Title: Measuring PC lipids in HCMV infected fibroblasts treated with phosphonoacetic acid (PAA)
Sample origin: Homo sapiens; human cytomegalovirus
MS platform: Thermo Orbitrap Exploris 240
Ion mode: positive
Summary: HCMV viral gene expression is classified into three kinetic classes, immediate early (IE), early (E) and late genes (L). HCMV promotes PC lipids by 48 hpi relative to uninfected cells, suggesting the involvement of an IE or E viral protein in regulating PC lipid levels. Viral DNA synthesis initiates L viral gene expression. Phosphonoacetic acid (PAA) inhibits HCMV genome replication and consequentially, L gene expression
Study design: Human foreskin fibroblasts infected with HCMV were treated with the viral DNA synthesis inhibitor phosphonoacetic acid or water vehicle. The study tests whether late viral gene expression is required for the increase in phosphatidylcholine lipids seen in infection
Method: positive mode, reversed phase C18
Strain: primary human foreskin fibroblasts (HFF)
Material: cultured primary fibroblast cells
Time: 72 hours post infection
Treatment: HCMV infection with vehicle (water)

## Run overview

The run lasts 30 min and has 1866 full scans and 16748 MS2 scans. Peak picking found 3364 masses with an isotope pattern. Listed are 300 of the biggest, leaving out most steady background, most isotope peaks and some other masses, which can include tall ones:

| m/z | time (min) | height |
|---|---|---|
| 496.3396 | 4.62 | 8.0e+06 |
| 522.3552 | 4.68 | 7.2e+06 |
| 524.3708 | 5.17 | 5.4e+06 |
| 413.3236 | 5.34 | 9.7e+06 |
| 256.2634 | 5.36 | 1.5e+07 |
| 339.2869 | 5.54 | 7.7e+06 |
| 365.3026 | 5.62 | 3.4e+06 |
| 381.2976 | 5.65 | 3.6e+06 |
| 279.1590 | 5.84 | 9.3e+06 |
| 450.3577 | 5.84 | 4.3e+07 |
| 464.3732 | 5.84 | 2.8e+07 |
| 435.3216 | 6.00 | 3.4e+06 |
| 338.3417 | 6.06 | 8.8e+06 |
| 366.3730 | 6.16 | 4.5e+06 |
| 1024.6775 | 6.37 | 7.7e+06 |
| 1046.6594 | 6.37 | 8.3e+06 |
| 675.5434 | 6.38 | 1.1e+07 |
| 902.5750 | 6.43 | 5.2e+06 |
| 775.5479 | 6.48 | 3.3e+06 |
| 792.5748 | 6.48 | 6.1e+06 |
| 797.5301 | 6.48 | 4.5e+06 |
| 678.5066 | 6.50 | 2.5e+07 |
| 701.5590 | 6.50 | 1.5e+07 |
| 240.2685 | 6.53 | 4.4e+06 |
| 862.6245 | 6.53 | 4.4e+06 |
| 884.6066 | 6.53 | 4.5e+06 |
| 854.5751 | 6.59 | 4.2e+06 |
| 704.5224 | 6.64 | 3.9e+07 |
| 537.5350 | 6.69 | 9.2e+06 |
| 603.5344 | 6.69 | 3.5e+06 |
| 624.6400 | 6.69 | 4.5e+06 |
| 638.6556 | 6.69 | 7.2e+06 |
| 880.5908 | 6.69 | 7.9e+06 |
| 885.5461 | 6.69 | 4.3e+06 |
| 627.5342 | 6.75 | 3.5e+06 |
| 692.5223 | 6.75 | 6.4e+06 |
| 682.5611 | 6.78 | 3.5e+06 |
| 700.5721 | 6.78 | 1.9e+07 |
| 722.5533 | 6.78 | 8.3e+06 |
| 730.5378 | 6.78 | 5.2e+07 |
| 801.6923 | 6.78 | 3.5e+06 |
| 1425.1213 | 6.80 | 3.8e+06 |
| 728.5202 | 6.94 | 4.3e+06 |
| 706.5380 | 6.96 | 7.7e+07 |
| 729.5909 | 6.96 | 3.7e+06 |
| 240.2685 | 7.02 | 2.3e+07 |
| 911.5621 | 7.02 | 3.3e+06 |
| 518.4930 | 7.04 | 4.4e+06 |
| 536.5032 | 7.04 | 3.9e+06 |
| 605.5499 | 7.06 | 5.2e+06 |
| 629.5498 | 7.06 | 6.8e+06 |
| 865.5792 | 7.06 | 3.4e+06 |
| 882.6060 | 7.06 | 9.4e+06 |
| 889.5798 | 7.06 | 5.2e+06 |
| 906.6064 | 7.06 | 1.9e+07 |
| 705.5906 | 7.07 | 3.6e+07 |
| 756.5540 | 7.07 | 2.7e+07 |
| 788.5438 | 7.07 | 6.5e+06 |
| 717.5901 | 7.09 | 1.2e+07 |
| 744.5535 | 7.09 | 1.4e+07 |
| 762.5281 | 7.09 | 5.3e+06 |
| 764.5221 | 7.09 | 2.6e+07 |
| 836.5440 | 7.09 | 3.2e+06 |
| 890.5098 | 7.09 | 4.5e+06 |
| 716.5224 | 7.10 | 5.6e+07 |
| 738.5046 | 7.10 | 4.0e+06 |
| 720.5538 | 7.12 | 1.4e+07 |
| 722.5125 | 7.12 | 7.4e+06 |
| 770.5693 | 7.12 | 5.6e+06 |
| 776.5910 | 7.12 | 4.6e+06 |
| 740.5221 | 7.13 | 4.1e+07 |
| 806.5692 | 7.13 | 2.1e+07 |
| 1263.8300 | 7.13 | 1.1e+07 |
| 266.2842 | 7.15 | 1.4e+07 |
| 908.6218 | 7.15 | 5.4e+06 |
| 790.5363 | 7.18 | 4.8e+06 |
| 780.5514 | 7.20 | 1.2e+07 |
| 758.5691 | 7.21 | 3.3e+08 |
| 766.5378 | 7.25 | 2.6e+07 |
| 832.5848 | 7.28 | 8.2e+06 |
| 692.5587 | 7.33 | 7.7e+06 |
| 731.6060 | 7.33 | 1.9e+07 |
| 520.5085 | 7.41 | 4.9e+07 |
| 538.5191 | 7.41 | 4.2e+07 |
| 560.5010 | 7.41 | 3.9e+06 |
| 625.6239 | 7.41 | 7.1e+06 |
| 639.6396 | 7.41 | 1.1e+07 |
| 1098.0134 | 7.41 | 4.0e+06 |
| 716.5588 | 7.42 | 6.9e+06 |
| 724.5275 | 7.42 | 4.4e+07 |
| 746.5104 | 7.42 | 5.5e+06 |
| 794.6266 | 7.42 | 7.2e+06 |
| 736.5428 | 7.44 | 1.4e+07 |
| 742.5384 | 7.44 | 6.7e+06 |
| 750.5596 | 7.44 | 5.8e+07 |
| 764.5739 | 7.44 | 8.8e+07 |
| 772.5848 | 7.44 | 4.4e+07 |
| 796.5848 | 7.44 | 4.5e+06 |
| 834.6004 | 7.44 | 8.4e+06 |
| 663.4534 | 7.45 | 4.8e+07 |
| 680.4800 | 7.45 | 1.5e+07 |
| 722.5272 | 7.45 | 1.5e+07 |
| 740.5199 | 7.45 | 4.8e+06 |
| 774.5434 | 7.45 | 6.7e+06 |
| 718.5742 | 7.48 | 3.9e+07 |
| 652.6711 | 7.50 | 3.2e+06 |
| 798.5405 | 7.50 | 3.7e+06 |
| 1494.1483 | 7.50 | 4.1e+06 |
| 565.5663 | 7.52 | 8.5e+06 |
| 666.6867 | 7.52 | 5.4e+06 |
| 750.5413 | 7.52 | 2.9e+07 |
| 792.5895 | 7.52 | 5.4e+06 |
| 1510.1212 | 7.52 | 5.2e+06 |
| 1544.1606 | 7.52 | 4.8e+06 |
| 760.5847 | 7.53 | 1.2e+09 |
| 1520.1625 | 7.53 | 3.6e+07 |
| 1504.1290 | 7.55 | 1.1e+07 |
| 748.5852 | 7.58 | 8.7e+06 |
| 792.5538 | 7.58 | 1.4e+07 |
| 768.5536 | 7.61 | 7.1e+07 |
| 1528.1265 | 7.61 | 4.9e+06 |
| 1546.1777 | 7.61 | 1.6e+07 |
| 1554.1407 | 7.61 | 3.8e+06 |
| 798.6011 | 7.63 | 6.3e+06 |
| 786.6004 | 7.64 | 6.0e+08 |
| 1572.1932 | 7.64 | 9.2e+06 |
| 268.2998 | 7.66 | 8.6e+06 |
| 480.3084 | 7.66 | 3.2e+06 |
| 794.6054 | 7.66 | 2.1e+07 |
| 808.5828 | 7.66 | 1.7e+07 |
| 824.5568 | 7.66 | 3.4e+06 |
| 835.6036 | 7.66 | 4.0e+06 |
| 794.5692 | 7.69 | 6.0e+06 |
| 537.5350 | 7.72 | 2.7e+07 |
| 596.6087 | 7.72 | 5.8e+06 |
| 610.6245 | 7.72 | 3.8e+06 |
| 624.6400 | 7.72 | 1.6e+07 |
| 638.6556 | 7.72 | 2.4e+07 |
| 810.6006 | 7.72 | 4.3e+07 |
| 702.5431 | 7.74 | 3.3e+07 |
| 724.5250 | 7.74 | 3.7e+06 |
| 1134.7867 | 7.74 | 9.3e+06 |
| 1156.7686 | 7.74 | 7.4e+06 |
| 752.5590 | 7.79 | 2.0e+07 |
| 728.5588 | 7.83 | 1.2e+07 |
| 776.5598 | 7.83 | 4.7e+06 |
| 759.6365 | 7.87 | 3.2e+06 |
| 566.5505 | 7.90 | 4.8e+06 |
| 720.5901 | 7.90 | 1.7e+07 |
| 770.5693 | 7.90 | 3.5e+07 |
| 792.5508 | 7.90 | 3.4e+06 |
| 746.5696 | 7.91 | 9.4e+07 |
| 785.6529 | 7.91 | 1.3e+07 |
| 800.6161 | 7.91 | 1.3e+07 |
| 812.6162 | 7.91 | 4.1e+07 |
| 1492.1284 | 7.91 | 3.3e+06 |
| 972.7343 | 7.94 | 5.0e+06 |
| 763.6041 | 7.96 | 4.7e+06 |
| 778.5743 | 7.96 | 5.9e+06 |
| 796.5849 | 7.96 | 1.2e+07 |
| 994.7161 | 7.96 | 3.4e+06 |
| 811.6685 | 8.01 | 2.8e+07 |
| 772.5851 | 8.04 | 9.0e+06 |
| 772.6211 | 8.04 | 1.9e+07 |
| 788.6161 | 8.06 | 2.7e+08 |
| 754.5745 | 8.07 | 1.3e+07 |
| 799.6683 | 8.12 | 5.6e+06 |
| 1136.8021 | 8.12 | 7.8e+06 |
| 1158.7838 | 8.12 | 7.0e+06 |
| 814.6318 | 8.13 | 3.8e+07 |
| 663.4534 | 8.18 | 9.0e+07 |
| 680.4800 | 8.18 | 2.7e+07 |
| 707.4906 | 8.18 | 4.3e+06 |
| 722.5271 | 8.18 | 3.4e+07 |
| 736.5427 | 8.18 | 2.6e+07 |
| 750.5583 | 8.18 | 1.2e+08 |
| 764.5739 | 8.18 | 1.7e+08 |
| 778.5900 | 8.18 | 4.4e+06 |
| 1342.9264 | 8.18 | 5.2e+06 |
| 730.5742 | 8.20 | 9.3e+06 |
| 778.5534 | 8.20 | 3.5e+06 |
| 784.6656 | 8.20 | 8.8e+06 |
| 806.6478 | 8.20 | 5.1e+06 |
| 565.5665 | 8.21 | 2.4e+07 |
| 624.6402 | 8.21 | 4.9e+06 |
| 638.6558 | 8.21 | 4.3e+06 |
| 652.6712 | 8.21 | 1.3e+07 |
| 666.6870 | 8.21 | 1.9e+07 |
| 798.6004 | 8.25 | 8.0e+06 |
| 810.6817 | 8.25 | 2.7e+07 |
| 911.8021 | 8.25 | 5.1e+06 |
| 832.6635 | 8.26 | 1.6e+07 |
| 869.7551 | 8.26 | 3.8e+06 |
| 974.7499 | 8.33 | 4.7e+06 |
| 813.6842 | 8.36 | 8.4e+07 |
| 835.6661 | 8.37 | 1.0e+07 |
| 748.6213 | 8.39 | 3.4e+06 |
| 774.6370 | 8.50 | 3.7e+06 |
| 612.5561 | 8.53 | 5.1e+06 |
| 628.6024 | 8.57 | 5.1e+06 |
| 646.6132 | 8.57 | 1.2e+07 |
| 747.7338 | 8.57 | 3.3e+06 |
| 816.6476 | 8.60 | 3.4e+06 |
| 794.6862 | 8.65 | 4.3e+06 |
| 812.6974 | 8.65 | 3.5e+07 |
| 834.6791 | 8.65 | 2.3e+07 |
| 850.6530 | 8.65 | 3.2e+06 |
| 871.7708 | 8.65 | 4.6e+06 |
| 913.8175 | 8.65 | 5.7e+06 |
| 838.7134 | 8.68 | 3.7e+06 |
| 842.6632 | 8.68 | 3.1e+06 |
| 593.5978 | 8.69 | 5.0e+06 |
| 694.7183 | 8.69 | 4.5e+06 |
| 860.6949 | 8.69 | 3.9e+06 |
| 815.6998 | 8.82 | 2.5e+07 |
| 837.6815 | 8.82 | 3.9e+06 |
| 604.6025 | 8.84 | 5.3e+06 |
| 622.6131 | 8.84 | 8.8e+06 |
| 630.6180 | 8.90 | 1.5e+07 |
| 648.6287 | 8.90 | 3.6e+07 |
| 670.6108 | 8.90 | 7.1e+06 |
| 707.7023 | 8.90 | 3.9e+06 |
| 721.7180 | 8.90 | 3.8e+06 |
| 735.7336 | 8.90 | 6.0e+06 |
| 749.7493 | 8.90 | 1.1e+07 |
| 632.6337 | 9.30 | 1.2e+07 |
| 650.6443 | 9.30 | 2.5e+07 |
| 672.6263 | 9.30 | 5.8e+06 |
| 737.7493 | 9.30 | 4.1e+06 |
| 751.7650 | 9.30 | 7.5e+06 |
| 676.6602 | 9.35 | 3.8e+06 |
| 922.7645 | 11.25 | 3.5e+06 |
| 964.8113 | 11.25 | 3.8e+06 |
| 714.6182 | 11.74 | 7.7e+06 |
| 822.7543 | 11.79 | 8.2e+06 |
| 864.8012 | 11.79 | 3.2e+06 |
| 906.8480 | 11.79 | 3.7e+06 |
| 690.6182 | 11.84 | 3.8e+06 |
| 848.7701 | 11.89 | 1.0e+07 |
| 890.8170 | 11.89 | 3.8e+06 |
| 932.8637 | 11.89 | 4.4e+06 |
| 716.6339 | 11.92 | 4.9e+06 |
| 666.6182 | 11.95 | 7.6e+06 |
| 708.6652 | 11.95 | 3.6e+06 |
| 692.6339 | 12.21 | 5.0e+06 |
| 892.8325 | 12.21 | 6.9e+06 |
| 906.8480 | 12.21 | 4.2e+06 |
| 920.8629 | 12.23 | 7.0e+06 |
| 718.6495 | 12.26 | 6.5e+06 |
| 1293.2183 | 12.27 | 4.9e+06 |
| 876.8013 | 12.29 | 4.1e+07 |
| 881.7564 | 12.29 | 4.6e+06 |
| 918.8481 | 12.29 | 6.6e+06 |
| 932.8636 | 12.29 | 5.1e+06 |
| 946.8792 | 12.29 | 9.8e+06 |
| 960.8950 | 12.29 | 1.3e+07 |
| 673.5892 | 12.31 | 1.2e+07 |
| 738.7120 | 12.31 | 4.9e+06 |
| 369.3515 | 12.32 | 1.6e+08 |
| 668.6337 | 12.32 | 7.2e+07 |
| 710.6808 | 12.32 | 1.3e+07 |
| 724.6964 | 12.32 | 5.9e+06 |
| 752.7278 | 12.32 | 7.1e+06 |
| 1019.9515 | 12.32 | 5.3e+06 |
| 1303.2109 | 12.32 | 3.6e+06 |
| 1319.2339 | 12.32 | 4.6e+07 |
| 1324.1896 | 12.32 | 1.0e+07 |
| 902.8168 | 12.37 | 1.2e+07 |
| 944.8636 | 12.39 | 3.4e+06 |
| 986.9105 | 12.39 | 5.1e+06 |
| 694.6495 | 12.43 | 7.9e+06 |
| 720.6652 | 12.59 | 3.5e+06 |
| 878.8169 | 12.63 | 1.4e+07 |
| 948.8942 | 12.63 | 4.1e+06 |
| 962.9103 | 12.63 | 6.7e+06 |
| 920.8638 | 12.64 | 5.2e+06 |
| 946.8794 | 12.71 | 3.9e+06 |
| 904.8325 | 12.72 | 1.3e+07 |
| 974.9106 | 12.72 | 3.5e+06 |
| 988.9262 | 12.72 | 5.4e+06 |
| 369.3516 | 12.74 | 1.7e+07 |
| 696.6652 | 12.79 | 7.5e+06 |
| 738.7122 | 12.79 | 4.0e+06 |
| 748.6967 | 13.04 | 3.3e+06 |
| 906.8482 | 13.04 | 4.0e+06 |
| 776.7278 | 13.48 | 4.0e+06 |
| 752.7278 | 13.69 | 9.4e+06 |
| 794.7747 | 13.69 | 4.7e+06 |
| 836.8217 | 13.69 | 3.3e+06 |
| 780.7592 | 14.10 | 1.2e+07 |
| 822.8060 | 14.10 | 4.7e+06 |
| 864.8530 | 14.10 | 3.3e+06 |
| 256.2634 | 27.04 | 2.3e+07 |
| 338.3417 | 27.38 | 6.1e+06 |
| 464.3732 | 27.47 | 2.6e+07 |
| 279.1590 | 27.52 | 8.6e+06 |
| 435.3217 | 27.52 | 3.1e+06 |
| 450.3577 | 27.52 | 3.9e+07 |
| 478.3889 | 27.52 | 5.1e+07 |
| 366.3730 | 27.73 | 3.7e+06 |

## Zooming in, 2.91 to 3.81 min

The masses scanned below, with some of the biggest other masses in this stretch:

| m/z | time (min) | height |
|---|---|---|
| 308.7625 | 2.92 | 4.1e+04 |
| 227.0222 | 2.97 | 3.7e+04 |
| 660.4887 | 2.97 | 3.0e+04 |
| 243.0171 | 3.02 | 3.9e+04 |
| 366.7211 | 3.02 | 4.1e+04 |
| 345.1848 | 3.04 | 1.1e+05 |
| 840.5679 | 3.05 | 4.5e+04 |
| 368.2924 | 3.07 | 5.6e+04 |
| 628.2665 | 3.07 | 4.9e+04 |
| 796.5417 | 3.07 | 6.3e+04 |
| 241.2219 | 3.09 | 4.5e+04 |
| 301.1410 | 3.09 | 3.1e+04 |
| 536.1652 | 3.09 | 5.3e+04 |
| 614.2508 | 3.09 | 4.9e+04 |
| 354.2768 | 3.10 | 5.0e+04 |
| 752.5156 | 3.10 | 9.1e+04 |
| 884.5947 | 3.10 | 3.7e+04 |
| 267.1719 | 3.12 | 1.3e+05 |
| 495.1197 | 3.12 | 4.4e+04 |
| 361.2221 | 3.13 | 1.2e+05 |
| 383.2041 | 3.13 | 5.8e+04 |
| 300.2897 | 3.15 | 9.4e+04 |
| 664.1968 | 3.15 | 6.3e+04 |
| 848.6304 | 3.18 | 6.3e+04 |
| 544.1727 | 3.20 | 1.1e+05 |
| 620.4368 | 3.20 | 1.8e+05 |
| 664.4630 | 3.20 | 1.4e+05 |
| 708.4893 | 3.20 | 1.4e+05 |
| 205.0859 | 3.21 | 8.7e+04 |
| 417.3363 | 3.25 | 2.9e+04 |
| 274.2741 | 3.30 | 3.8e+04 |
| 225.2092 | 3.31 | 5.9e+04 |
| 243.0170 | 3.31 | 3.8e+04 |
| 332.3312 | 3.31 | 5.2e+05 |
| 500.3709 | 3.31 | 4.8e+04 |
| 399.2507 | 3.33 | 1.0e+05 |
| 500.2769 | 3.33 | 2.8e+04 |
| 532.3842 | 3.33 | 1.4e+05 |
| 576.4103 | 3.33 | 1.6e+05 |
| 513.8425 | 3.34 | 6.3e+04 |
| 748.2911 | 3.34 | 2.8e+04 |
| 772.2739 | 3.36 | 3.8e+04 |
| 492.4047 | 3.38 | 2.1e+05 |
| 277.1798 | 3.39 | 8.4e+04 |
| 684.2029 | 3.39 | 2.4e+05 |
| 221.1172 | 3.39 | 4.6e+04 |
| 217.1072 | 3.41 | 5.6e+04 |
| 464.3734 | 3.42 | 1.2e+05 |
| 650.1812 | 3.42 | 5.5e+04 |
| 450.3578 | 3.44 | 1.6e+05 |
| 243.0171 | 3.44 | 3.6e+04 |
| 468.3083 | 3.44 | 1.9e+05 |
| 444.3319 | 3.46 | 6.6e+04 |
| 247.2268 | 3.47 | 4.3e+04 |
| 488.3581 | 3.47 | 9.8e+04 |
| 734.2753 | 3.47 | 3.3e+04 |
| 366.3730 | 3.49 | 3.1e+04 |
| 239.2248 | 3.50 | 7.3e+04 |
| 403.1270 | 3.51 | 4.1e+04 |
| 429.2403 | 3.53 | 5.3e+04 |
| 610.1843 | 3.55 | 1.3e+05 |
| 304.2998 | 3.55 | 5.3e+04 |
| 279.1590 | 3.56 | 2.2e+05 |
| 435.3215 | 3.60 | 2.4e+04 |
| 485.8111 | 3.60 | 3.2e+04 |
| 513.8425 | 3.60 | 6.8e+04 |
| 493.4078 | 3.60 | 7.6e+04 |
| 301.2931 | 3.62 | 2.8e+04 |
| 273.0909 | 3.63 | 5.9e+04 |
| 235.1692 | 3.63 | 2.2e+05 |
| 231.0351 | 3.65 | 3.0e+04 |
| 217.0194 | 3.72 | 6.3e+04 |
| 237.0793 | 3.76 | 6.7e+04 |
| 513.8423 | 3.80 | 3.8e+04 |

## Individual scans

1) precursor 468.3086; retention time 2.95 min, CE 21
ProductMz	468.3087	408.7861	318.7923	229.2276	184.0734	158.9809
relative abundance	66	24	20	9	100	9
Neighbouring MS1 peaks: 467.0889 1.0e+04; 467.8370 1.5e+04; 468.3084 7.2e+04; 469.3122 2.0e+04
Composition C22H47NO7P+; not identified further. (p = 0.92). Class: Glycerophospholipids.
Peak assignments:
  184.0734 C5H15NO4P+
  468.3087 C22H47NO7P+ (precursor)

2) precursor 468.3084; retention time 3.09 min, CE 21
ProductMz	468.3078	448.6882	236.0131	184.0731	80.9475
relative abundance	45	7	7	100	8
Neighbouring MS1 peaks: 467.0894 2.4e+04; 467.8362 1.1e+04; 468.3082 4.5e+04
Composition C22H47NO7P+; not identified further. (p = 1.00). Class: Glycerophospholipids.
Peak assignments:
  184.0731 C5H15NO4P+
  468.3078 C22H47NO7P+ (precursor)

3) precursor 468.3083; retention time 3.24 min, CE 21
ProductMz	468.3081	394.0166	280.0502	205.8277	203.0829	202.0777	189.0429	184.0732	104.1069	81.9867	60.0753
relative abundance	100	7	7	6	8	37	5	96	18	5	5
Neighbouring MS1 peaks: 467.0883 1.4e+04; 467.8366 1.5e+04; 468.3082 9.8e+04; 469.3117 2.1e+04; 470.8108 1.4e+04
Fragments are those of a lysophosphatidylcholine. Mass fits LPC 14:0, C22H46NO7P, as [M+H]+.
Peak assignments:
  104.1069 C5H14NO+
  184.0732 C5H15NO4P+
  468.3081 C22H47NO7P+ (precursor)

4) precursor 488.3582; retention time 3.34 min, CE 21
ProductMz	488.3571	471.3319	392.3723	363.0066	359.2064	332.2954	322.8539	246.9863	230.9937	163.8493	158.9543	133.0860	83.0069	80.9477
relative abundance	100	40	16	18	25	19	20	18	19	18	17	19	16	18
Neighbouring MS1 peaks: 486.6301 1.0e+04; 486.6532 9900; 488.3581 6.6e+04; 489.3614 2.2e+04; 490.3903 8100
Best ion formula, uncertain: C26H50NO7+. This scan alone may not settle the call.

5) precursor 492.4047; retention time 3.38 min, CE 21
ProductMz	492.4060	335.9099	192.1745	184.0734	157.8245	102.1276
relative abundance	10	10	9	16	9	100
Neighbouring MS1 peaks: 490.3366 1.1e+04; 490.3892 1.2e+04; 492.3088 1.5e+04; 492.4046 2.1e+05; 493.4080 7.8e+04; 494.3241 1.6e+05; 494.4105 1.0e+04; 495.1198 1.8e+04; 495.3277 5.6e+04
Best ion formula, uncertain: C30H54NO4+. This scan alone may not settle the call. (p = 0.72).
Peak assignments:
  102.1276 C6H16N+
  192.1745 C13H22N+
  492.4060 C30H54NO4+ (precursor)

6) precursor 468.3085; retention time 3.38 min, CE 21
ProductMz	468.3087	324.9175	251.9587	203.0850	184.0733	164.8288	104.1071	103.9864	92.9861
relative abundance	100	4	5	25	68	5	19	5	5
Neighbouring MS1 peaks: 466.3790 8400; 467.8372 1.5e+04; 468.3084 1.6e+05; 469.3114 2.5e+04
LPC 14:0, C22H46NO7P, [M+H]+; lysophosphatidylcholine by its class-specific fragments.
Peak assignments:
  104.1071 C5H14NO+
  184.0733 C5H15NO4P+
  468.3087 C22H47NO7P+ (precursor)

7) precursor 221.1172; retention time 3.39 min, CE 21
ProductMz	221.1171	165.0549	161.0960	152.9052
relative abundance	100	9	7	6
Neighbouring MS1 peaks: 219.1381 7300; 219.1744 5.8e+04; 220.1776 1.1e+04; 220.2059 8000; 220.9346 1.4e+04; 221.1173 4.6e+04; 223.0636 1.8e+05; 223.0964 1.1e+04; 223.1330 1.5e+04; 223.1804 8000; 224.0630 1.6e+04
Composition C13H17O3+; not identified further. (p = 0.98).
Peak assignments:
  161.0960 C11H13O+ loss of C2H4O2
  165.0549 C9H9O3+ loss of C4H8
  221.1171 C13H17O3+ (precursor)

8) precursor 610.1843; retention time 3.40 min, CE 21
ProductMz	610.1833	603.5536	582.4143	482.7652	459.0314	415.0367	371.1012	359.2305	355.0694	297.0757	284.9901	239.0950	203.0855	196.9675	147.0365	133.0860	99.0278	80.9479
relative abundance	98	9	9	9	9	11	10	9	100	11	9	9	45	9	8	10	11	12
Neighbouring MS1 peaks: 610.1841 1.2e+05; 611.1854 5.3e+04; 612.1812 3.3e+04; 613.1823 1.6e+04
Reads as siloxane background ion. This scan alone may not settle the call. (p = 0.93)

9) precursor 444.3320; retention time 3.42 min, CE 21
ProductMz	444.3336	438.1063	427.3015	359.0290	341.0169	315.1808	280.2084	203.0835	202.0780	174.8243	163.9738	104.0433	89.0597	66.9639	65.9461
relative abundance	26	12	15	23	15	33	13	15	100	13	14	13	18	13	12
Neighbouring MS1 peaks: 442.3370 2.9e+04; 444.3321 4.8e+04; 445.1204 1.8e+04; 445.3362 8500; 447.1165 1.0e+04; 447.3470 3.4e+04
Best ion formula, uncertain: C24H46NO6+. This scan alone may not settle the call.

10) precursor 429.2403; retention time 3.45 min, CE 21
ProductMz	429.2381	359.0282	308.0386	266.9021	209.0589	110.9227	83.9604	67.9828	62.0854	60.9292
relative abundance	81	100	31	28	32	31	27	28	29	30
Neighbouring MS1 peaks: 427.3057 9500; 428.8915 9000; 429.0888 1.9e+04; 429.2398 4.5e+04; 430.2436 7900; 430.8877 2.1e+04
Reads as siloxane background ion. This scan alone may not settle the call. (p = 0.93)

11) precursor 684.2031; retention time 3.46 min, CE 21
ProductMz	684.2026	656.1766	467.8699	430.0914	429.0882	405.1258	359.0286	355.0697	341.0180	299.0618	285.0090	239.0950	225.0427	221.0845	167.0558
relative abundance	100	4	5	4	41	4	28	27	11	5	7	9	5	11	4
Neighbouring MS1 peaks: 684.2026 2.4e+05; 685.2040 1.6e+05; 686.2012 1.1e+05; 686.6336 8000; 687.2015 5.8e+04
Reads as siloxane background ion. (p = 0.95)

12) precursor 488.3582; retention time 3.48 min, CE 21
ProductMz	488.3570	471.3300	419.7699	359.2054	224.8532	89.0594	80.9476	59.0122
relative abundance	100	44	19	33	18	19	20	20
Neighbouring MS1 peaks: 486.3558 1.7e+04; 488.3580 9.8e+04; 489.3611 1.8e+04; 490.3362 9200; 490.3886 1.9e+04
Best ion formula, uncertain: C26H50NO7+. This scan alone may not settle the call.

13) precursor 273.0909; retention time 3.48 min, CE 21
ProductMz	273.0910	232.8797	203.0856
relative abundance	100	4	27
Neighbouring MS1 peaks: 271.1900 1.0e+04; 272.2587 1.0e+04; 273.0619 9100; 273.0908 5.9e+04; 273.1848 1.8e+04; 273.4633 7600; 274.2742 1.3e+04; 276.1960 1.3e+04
Best ion formula, uncertain: C19H13O2+. This scan alone may not settle the call. (p = 0.82).
Peak assignments:
  203.0856 C16H11+ loss of C3H2O2
  273.0910 C19H13O2+ (precursor)

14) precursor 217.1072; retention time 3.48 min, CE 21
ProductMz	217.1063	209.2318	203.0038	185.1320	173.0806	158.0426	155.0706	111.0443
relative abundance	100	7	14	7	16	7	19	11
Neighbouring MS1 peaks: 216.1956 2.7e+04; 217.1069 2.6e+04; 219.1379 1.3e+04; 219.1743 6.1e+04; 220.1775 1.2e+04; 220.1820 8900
Best ion formula, uncertain: C10H17O5+. This spectrum alone may not be enough to confirm it. (p = 0.80).
Peak assignments:
  111.0443 C6H7O2+
  155.0706 C8H11O3+ loss of C2H6O2
  173.0806 C8H13O4+ loss of C2H4O
  217.1063 C10H17O5+ (precursor)
Structure candidates, most likely first:
  bis(2-hydroxyethyl) hexanedioate, O=C(CCCCC(=O)OCCO)OCCO as [M+H-H2O]+ (0.10)
  Lactone G (AA-DEG), O=C1CCCCC(=O)OCCOCCO1 as [M+H]+ (0.10)
  6-[2-(2-hydroxyethoxy)ethoxy]-6-oxohexanoic acid, O=C(O)CCCCC(=O)OCCOCCO as [M+H-H2O]+ (0.07)
  something else (0.73)

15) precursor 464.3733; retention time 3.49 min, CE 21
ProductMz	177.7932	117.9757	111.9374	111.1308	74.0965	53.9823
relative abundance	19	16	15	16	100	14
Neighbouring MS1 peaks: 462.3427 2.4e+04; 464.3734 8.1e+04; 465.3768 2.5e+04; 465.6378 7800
Best ion formula, uncertain: C28H50NO4+. (p = 0.68).
Peak assignments:
  74.0965 C4H12N+

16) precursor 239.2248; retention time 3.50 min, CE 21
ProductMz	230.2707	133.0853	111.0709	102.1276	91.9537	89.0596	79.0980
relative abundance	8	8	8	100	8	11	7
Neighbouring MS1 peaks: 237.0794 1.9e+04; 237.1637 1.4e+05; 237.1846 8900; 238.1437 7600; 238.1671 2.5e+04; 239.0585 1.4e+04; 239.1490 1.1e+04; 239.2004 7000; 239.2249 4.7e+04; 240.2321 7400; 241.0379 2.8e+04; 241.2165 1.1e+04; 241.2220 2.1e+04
Not annotated.

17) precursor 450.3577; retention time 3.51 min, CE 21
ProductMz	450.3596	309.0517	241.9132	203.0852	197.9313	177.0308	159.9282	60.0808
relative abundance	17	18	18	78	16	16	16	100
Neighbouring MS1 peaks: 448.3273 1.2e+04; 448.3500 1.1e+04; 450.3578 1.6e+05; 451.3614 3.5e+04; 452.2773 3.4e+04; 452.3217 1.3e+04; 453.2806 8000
Best ion formula, uncertain: C27H48NO4+. This scan alone may not settle the call.

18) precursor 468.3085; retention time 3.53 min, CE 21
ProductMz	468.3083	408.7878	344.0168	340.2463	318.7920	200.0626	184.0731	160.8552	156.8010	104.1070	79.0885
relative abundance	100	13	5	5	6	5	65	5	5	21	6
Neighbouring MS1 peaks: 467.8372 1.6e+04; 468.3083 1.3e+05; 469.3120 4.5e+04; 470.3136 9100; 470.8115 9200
lysophosphatidylcholine; LPC 14:0; C22H46NO7P; [M+H]+.
Peak assignments:
  104.1070 C5H14NO+
  184.0731 C5H15NO4P+
  468.3083 C22H47NO7P+ (precursor)

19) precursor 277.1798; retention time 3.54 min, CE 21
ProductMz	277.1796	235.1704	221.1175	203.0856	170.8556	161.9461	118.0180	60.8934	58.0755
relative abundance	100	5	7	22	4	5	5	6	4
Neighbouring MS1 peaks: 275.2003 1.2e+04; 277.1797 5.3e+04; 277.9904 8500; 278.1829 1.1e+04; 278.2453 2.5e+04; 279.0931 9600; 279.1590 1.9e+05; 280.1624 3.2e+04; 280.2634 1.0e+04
Best ion formula, uncertain: C17H25O3+. This scan alone may not settle the call.

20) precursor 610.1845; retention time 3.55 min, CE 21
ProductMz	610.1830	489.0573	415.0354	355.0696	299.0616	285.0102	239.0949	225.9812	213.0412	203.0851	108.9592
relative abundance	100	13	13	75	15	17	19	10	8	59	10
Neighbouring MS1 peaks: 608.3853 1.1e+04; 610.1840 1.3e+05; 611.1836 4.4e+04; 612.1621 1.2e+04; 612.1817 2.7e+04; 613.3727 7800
Reads as siloxane background ion. (p = 0.95)

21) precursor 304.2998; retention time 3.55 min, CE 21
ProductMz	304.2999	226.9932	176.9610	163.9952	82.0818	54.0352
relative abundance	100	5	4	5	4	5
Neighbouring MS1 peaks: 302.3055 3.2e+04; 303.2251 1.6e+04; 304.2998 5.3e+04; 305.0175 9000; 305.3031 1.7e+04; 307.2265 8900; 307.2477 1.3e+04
Best ion formula, uncertain: C21H38N+.

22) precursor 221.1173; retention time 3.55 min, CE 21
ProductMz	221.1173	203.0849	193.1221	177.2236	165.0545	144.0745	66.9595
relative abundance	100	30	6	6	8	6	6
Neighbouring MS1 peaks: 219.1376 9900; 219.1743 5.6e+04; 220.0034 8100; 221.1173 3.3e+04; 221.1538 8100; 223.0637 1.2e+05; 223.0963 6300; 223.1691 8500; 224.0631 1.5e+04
Composition C13H17O3+; not identified further. This scan alone may not settle the call.

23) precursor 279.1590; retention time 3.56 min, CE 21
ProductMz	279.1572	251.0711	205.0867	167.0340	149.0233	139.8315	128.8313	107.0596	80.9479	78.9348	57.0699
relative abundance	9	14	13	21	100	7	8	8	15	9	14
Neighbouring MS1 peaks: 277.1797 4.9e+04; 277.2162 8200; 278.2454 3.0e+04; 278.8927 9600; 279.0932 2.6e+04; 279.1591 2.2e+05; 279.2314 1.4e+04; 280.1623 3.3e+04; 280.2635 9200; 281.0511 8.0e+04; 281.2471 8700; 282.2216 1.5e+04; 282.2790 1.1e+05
[M+H]+ of C16H22O4; best candidate, uncertain: MEHP, CCCCC(CC)COC(=O)c1ccccc1C(=O)O. (p = 0.63). Class: Benzene and substituted derivatives.
Peak assignments:
  57.0699 C4H9+
  149.0233 C8H5O3+
  167.0340 C8H7O4+
  205.0867 C12H13O3+ loss of C4H10O
  279.1572 C16H23O4+ (precursor)
Structure candidates for C16H22O4 [M+H]+, most likely first:
  MEHP, CCCCC(CC)COC(=O)c1ccccc1C(=O)O (0.63)
  Octyl hydrogen phthalate, CCCCCCCCOC(=O)c1ccccc1C(=O)O (0.04)
  something else (0.33)

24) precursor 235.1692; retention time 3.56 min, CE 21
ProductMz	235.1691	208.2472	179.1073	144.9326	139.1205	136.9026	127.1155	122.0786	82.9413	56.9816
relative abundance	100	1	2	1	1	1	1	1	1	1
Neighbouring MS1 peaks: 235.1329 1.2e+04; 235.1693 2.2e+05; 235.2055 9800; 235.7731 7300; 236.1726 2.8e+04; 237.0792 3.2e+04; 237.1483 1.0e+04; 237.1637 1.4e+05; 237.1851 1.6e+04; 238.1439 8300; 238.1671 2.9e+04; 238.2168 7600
Best ion formula, uncertain: C15H23O2+.

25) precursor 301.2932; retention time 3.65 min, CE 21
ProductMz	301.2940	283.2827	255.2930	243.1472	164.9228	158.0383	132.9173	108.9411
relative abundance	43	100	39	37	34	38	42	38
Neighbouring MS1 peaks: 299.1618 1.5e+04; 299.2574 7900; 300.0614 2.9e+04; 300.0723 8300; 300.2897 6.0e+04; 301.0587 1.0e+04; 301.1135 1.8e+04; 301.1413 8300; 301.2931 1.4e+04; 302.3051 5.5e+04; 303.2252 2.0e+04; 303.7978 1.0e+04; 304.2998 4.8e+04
Composition C18H38NO2+; not identified further. The selected precursor is its M+1 isotope peak. The spectrum may be mixed.

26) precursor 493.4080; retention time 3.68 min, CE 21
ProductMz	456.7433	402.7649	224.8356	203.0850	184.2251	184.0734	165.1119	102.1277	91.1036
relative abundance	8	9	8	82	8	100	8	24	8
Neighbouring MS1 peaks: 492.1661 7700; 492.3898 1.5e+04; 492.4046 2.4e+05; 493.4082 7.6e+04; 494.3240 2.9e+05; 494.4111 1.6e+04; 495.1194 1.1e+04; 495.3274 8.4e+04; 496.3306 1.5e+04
No annotation.

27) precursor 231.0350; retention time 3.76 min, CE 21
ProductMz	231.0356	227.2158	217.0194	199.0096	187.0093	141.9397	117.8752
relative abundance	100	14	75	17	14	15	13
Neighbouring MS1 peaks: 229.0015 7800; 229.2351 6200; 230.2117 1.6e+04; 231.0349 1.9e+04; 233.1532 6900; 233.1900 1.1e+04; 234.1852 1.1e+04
Reads as metal adduct ion. (p = 0.51)

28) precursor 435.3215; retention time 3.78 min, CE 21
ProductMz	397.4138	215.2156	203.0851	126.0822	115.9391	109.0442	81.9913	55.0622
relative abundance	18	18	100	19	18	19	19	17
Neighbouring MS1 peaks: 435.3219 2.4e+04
Ranked ion formulas (unconfirmed): C25H43N2O4+, score 0.09.

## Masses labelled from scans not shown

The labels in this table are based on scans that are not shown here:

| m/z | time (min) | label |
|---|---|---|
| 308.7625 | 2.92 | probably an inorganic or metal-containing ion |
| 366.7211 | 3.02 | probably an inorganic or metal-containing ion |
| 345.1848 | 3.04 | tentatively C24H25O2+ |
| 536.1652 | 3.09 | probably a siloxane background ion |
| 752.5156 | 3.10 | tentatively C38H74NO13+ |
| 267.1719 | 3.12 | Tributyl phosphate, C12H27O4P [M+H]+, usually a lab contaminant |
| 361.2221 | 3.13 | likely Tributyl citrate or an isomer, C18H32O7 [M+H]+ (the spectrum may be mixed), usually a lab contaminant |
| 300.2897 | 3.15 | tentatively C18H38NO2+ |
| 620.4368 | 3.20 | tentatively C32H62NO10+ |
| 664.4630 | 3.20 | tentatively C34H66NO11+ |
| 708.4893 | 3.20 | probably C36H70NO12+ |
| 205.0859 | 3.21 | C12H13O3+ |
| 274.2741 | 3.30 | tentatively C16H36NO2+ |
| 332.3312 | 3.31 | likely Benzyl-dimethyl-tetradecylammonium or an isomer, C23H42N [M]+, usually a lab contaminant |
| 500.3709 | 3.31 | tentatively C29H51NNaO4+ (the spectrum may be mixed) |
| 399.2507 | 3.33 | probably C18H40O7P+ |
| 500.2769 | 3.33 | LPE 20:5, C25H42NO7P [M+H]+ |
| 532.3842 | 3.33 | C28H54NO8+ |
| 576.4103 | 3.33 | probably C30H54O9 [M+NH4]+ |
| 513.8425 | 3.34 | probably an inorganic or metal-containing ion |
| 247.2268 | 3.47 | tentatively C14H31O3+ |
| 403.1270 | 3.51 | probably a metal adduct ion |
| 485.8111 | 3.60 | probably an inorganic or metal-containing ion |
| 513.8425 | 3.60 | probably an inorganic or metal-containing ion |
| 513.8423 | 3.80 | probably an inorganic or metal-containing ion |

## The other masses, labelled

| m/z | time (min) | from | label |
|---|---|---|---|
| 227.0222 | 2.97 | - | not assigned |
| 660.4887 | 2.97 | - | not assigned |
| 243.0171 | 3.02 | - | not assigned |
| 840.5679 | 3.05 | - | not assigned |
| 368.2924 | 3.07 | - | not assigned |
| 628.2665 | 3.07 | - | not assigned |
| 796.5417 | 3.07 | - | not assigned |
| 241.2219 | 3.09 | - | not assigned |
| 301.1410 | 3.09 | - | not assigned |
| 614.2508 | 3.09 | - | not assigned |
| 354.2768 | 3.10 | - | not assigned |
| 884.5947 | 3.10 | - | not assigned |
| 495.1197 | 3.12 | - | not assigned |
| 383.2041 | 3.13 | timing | probably [M+Na]+ of the molecule that gives 361.2221 (likely Tributyl citrate or an isomer), usually a lab contaminant |
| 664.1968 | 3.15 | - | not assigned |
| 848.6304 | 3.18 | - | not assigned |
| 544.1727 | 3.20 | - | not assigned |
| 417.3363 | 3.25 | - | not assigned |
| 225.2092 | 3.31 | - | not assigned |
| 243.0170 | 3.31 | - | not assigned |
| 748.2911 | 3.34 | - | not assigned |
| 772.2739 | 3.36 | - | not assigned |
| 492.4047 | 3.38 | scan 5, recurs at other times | tentatively C30H54NO4+ (perhaps background, or a peak's tail) |
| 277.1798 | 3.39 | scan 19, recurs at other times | tentatively C17H25O3+ (perhaps background, or a peak's tail) |
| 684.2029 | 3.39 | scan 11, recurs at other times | probably a siloxane background ion (perhaps background, or a peak's tail) |
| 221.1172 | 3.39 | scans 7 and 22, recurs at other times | C13H17O3+ (perhaps background, or a peak's tail) |
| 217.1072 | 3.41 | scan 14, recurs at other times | tentatively C10H17O5+ (perhaps background, or a peak's tail) |
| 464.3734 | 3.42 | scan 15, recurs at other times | tentatively C28H50NO4+ (perhaps background, or a peak's tail) |
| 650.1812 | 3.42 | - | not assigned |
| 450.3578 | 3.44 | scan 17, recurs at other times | tentatively C27H48NO4+ (perhaps background, or a peak's tail) |
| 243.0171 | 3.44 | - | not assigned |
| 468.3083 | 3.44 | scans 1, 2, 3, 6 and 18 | LPC 14:0, C22H46NO7P [M+H]+ |
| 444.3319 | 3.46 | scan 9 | tentatively C24H46NO6+ |
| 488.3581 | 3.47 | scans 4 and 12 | tentatively C26H50NO7+ |
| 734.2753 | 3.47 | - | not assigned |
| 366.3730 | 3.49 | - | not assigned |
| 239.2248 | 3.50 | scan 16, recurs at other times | not assigned (perhaps background, or a peak's tail) |
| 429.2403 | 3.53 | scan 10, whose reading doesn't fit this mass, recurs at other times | not assigned (perhaps background, or a peak's tail) |
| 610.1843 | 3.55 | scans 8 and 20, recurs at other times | probably a siloxane background ion (perhaps background, or a peak's tail) |
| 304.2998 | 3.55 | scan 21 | tentatively C21H38N+ |
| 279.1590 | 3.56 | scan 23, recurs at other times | tentatively MEHP, C16H22O4 [M+H]+, usually a lab contaminant (perhaps background, or a peak's tail) |
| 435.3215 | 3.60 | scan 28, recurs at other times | not assigned (perhaps background, or a peak's tail) |
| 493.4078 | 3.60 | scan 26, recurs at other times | not assigned (perhaps background, or a peak's tail) |
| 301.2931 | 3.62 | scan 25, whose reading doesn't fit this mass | not assigned |
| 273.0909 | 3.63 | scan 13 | tentatively C19H13O2+ |
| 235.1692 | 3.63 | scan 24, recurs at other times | tentatively C15H23O2+ (perhaps background, or a peak's tail) |
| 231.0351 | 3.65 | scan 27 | probably a metal adduct ion |
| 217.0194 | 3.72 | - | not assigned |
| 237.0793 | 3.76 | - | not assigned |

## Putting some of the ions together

- At 3.13 min, 2 masses probably come from one molecule, likely Tributyl citrate or an isomer (C18H32O7), usually a lab contaminant: 361.2221 [M+H]+ and 383.2041 [M+Na]+.